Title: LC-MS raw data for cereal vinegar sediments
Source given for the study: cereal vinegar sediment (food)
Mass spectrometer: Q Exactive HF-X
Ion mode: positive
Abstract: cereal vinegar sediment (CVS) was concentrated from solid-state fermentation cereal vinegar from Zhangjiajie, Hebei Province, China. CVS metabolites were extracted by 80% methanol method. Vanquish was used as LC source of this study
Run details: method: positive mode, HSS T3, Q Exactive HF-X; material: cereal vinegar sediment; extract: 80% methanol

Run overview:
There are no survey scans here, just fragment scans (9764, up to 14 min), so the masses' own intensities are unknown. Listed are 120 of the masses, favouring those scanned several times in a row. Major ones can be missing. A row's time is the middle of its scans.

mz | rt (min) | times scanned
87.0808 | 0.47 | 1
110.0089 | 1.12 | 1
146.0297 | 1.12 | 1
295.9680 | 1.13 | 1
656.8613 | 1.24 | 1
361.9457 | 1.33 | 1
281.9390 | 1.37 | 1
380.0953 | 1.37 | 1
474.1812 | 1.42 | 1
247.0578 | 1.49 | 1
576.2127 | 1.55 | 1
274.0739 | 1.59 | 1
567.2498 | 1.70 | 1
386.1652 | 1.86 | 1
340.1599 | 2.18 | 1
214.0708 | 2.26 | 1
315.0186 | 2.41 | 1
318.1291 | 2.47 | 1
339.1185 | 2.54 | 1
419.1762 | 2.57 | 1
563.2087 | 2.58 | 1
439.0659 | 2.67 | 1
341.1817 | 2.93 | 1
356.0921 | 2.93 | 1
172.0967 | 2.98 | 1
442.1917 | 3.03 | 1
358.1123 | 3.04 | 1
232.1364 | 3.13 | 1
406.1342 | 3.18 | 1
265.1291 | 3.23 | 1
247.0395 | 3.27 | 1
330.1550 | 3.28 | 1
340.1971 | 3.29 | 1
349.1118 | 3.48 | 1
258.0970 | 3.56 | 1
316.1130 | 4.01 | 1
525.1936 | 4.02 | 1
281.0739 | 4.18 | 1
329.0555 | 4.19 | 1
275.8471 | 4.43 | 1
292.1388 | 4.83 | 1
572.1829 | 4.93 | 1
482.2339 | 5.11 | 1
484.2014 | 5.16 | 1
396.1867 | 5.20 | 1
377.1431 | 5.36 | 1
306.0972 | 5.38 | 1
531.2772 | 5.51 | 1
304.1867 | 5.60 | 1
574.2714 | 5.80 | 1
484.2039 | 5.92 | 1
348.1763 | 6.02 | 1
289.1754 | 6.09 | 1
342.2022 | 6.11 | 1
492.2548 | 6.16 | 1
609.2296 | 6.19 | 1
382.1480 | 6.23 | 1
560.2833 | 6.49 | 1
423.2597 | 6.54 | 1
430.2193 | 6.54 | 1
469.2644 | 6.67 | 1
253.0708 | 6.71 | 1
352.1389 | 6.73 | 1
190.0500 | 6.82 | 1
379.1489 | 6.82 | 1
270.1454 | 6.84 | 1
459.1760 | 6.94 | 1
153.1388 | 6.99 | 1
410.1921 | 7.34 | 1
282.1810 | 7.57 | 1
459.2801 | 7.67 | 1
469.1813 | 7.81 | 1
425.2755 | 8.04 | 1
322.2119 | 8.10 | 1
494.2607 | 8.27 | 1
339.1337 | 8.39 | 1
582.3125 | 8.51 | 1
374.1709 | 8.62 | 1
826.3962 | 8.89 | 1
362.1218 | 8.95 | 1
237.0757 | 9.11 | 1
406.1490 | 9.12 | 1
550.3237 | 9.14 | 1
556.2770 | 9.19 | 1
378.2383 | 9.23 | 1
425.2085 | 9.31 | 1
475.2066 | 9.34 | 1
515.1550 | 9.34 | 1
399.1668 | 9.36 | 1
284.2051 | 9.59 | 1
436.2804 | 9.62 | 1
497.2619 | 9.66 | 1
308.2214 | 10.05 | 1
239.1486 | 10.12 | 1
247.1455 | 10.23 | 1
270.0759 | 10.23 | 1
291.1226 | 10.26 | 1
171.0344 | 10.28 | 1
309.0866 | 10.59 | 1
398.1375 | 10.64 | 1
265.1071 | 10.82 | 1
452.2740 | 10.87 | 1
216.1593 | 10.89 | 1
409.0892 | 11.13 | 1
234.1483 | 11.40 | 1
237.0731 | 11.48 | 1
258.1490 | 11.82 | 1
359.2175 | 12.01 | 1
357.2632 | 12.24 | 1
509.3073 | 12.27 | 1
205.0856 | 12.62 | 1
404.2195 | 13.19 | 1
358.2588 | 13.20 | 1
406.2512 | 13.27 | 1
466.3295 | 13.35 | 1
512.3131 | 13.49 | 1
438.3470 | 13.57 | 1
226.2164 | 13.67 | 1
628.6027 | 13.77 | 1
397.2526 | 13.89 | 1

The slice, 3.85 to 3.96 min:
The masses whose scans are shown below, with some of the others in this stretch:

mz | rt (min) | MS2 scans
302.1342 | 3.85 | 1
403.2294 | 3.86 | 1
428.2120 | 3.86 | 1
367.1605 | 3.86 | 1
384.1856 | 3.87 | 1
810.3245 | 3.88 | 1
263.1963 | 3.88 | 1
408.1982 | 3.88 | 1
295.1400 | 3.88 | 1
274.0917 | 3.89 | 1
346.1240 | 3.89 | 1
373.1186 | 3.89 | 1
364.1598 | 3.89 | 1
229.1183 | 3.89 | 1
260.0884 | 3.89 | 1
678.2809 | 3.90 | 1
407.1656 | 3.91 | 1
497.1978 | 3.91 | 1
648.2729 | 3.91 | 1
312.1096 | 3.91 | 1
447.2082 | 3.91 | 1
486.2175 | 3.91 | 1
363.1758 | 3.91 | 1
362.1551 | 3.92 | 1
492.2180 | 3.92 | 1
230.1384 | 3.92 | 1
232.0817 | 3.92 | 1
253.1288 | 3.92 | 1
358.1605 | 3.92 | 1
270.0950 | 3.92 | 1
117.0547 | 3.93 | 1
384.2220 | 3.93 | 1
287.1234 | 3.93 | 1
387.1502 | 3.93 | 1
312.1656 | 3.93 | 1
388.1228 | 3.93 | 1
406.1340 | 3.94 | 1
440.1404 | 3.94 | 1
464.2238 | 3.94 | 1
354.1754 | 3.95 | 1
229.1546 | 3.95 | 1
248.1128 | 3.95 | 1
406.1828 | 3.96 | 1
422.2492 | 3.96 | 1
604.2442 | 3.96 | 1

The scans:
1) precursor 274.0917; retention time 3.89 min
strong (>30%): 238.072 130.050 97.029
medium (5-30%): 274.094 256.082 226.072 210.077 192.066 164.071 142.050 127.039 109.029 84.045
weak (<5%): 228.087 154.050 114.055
Fragments: 256.082 C11H14NO6+, 238.072 C11H12NO5+, 192.066 C10H10NO3+, 142.050 C6H8NO3+, 130.050 C5H8NO3+, 97.029 C5H5O2+. Ion formula C11H16NO7+; adduct and structure open. Class: Carboxylic acids and derivatives.
Chance of each structure for C11H17NO8 [M+H-H2O]+:
  N-Fructosyl pyroglutamate, O=C(O)C1CCC(=O)N1CC1(O)OC(CO)C(O)C1O 12%
  O=C(O)C1CCC(=O)N1CC1(O)OCC(O)C(O)C1O 7%
  O=C(CN1C(=O)CCC1C(=O)O)C(O)C(O)C(O)CO 4%
  not listed 77%

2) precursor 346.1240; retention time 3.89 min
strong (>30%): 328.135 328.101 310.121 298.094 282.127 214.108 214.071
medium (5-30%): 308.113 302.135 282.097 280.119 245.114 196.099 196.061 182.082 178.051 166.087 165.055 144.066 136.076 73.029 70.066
Losses from the precursor: CO2 to 302.135. Fragments with one fitting formula: 144.066 C6H10NO3+, 136.076 C8H10NO+, 73.029 C3H5O2+, 70.066 C4H8N+.

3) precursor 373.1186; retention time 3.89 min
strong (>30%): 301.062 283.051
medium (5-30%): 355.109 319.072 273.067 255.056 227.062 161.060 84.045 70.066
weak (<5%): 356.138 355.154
Losses from the precursor: C6H10O4 to 227.062. Ranked ion formulas (unconfirmed): C22H17N2O4+ 0.56. Top candidate: [M+H]+ of C22H16N2O4. If C22H17N2O4+: assigned ions: 355.109 C22H15N2O3+, 319.072 C18H11N2O4+, 273.067 C17H9N2O2+, 161.060 C10H9O2+, 84.045 C4H6NO+, 70.066 C4H8N+.

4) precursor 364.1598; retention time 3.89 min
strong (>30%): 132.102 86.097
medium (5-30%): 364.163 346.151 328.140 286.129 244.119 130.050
Losses from the precursor: H2O to 346.151. Fragments: 346.151 C15H24NO8+, 328.140 C15H22NO7+, 286.129 C13H20NO6+, 132.102 C6H14NO2+, 130.050 C5H8NO3+, 86.097 C5H12N+. Ion C15H26NO9+, likely [M+H]+ of C15H25NO9; structure open.

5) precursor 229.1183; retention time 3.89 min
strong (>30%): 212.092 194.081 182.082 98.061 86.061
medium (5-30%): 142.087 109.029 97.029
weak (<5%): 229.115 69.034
Peaks explained: 212.092 C10H14NO4+, 194.081 C10H12NO3+, 182.082 C9H12NO3+, 98.061 C5H8NO+, 97.029 C5H5O2+, 86.061 C4H8NO+. Ion formula C10H17N2O4+; adduct and structure open.

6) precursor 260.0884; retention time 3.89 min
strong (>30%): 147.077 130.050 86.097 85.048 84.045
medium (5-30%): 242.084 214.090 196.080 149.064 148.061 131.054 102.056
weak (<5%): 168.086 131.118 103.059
Fragments with one fitting formula: 147.077 C5H11N2O3+, 130.050 C5H8NO3+, 102.056 C4H8NO2+, 86.097 C5H12N+, 84.045 C4H6NO+. Possible markers: 86.097 (leucine or isoleucine immonium), 84.045 (glutamate or glutamine fragment).

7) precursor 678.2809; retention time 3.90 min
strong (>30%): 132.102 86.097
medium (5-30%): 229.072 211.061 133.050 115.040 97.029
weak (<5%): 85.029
Ranked ion formulas (unconfirmed): C26H48NO19+ 0.83. If C26H48NO19+: peaks explained: 132.102 C6H14NO2+, 97.029 C5H5O2+, 86.097 C5H12N+.

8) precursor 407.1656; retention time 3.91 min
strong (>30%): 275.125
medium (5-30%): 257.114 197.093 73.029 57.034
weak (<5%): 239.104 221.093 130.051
Fragment formulas: 275.125 C11H19N2O6+, 73.029 C3H5O2+. Ion C16H27N2O10+, likely [M+H]+ of C16H26N2O10; structure open.

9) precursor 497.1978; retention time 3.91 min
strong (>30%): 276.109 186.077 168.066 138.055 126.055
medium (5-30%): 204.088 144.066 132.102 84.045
Fragment formulas: 138.055 C7H8NO2+, 126.055 C6H8NO2+. Neutral formula C19H32N2O13 ([M+H]+); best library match (NAG)(NAM)-None, SMILES CC(=O)NC1C(OC2C(CO)OC(O)C(NC(C)=O)C2OC(C)C(=O)O)OC(CO)C(O)C1O. Belongs to Organic oxygen compounds / Organooxygen compounds.

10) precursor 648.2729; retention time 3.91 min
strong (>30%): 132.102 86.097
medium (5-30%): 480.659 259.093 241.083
Fragments with one fitting formula: 132.102 C6H14NO2+, 86.097 C5H12N+. Possible markers: 86.097 (leucine or isoleucine immonium).

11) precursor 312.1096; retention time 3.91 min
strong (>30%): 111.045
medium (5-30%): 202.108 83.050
Fragments with one fitting formula: 111.045 C6H7O2+, 83.050 C5H7O+.

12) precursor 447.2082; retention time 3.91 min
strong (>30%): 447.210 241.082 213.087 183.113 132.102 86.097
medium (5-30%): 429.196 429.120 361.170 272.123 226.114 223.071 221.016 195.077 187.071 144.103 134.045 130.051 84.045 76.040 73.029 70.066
Fragments with one fitting formula: 132.102 C6H14NO2+, 86.097 C5H12N+, 84.045 C4H6NO+, 76.040 C2H6NO2+, 70.066 C4H8N+. Possible markers: 86.097 (leucine or isoleucine immonium), 84.045 (glutamate or glutamine fragment).

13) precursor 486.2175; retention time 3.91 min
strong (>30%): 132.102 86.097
Fragments with one fitting formula: 132.102 C6H14NO2+, 86.097 C5H12N+. Possible markers: 86.097 (leucine or isoleucine immonium). Ranked ion formulas (unconfirmed): C19H36NO13+ 0.86.

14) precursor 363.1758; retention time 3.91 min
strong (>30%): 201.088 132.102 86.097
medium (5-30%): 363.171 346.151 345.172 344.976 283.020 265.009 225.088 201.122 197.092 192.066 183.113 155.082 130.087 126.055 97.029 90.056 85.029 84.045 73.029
Losses from the precursor: NH3 to 346.151, C6H12O6 to 183.113. Peaks explained: 201.088 C8H13N2O4+, 132.102 C6H14NO2+, 90.056 C3H8NO2+, 86.097 C5H12N+. Tentative composition C15H27N2O8+.

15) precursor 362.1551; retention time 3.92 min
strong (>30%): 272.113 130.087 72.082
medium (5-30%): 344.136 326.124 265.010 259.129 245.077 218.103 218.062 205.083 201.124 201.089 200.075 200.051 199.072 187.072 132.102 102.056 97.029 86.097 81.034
Fragment formulas: 245.077 C9H13N2O6+, 201.124 C9H17N2O3+, 130.087 C6H12NO2+, 86.097 C5H12N+, 81.034 C5H5O+, 72.082 C4H10N+. Ion C14H24N3O8+, likely [M+H]+ of C14H23N3O8; structure open.

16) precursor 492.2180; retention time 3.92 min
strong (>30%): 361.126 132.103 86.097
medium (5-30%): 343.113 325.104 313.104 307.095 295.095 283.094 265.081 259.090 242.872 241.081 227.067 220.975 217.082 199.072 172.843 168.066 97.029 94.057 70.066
Fragments with one fitting formula: 168.066 C8H10NO3+, 132.103 C6H14NO2+, 97.029 C5H5O2+, 86.097 C5H12N+, 70.066 C4H8N+. Possible markers: 86.097 (leucine or isoleucine immonium).

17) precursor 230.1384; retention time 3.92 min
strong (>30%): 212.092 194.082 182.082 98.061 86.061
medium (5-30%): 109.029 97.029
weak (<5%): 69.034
Fragments: 182.082 C9H12NO3+, 109.029 C6H5O2+, 98.061 C5H8NO+, 97.029 C5H5O2+, 86.061 C4H8NO+, 69.034 C4H5O+. Ion formula C11H20NO4+; adduct and structure open.

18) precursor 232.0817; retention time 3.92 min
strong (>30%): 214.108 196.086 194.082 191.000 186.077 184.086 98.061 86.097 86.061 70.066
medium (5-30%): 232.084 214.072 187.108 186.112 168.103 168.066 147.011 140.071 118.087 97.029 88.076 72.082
Losses from the precursor: H2O to 214.072, CH2O2 to 186.077, CH2O2 + H2O to 168.066. Assigned product ions: 186.077 C8H12NO4+, 86.061 C4H8NO+. Tentative composition C9H14NO6+.

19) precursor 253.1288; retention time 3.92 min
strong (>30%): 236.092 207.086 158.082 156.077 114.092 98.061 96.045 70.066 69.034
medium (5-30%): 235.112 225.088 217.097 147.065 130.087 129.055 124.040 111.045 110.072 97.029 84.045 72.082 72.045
Fragments with one fitting formula: 158.082 C7H12NO3+, 156.077 C6H10N3O2+, 114.092 C6H12NO+, 98.061 C5H8NO+, 70.066 C4H8N+. Possible markers: 70.066 (proline immonium).

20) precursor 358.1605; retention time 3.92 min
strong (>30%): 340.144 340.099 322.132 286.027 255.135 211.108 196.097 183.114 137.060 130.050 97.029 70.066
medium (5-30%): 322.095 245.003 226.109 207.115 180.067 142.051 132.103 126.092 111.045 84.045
Fragments with one fitting formula: 130.050 C5H8NO3+, 126.092 C7H12NO+, 97.029 C5H5O2+, 84.045 C4H6NO+, 70.066 C4H8N+. Possible markers: 84.045 (glutamate or glutamine fragment), 70.066 (proline immonium).

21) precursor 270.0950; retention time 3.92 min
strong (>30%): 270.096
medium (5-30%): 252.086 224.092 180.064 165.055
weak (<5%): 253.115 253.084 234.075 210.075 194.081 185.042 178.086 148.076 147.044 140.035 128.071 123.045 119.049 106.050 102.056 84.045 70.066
Losses from the precursor: H2O to 252.086, 2 H2O to 234.075. Tentative composition C10H17NNaO6+. This ion alone may not settle the call.

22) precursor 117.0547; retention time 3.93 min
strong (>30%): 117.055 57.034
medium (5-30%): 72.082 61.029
Losses from the precursor: C2H4O2 to 57.034. Peaks explained: 61.029 C2H5O2+, 57.034 C3H5O+. Ion C5H9O3+, likely [M+H]+ of C5H8O3; structure open.

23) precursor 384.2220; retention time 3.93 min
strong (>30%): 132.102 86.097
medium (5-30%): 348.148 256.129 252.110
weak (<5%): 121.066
Fragments with one fitting formula: 132.102 C6H14NO2+, 86.097 C5H12N+. Possible markers: 86.097 (leucine or isoleucine immonium). Ranked ion formulas (unconfirmed): C16H34NO9+ 0.44.

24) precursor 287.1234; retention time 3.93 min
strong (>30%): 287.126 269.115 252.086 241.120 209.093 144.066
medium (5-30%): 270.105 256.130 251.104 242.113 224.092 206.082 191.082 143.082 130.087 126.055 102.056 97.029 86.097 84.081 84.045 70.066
Losses from the precursor: H2O to 269.115, H2O + NH3 to 252.086, 2 H2O to 251.104, CH2O2 to 241.120. Assigned ions: 241.120 C11H17N2O4+, 209.093 C10H13N2O3+, 144.066 C6H10NO3+. Tentative composition C12H19N2O6+.

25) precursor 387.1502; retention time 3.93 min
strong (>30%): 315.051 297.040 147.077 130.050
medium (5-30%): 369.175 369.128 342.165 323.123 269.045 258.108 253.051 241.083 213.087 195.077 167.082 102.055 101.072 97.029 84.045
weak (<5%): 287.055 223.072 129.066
Tentative composition C15H23N4O8+. A better scan would help confirm this.
Chance of each structure:
  Glu-Glu-Gln, NC(=O)CCC(NC(=O)C(CCC(=O)O)NC(=O)C(N)CCC(=O)O)C(=O)O as [M+H-H2O]+ 12%
  NC(=O)CCC(NC(=O)C(CCC(=O)O)NC(=O)C1CCC(=O)N1)C(=O)O as [M+H]+ (in silico) 6%
  not listed 82%

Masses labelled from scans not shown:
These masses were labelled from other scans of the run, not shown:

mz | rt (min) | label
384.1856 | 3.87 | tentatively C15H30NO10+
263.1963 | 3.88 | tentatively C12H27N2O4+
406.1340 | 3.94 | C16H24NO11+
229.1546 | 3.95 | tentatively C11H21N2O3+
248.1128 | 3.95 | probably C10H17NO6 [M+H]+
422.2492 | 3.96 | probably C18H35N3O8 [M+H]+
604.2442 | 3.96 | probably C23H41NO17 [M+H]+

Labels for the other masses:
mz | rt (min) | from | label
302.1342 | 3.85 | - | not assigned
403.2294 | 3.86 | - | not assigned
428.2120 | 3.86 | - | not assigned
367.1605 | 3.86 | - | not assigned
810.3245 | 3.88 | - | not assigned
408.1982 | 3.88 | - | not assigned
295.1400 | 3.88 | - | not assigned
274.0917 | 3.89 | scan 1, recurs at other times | C11H16NO7+ (perhaps background, or a peak's tail)
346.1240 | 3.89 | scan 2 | not assigned
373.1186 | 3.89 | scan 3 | not assigned
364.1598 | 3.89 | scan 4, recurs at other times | probably C15H25NO9 [M+H]+ (perhaps background, or a peak's tail)
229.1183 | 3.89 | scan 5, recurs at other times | C10H17N2O4+ (perhaps background, or a peak's tail)
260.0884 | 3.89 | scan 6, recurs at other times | not assigned (perhaps background, or a peak's tail)
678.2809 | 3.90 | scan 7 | not assigned
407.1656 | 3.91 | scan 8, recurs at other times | probably C16H26N2O10 [M+H]+ (perhaps background, or a peak's tail)
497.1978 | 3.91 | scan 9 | putatively (NAG)(NAM)-None, C19H32N2O13 [M+H]+
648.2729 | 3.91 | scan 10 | not assigned
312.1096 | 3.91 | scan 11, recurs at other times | not assigned (perhaps background, or a peak's tail)
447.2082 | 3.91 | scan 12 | not assigned
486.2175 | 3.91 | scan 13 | not assigned
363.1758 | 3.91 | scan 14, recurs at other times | tentatively C15H27N2O8+ (perhaps background, or a peak's tail)
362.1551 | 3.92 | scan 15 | probably C14H23N3O8 [M+H]+
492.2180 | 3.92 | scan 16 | not assigned
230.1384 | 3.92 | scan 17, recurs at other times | C11H20NO4+ (perhaps background, or a peak's tail)
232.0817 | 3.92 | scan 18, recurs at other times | tentatively C9H14NO6+ (perhaps background, or a peak's tail)
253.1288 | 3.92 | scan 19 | not assigned
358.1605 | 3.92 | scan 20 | not assigned
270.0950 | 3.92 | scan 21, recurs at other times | tentatively C10H17NNaO6+ (perhaps background, or a peak's tail)
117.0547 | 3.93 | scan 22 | probably C5H8O3 [M+H]+
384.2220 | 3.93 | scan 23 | not assigned
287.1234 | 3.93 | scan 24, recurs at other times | tentatively C12H19N2O6+ (perhaps background, or a peak's tail)
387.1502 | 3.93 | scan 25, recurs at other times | tentatively C15H23N4O8+ (perhaps background, or a peak's tail)
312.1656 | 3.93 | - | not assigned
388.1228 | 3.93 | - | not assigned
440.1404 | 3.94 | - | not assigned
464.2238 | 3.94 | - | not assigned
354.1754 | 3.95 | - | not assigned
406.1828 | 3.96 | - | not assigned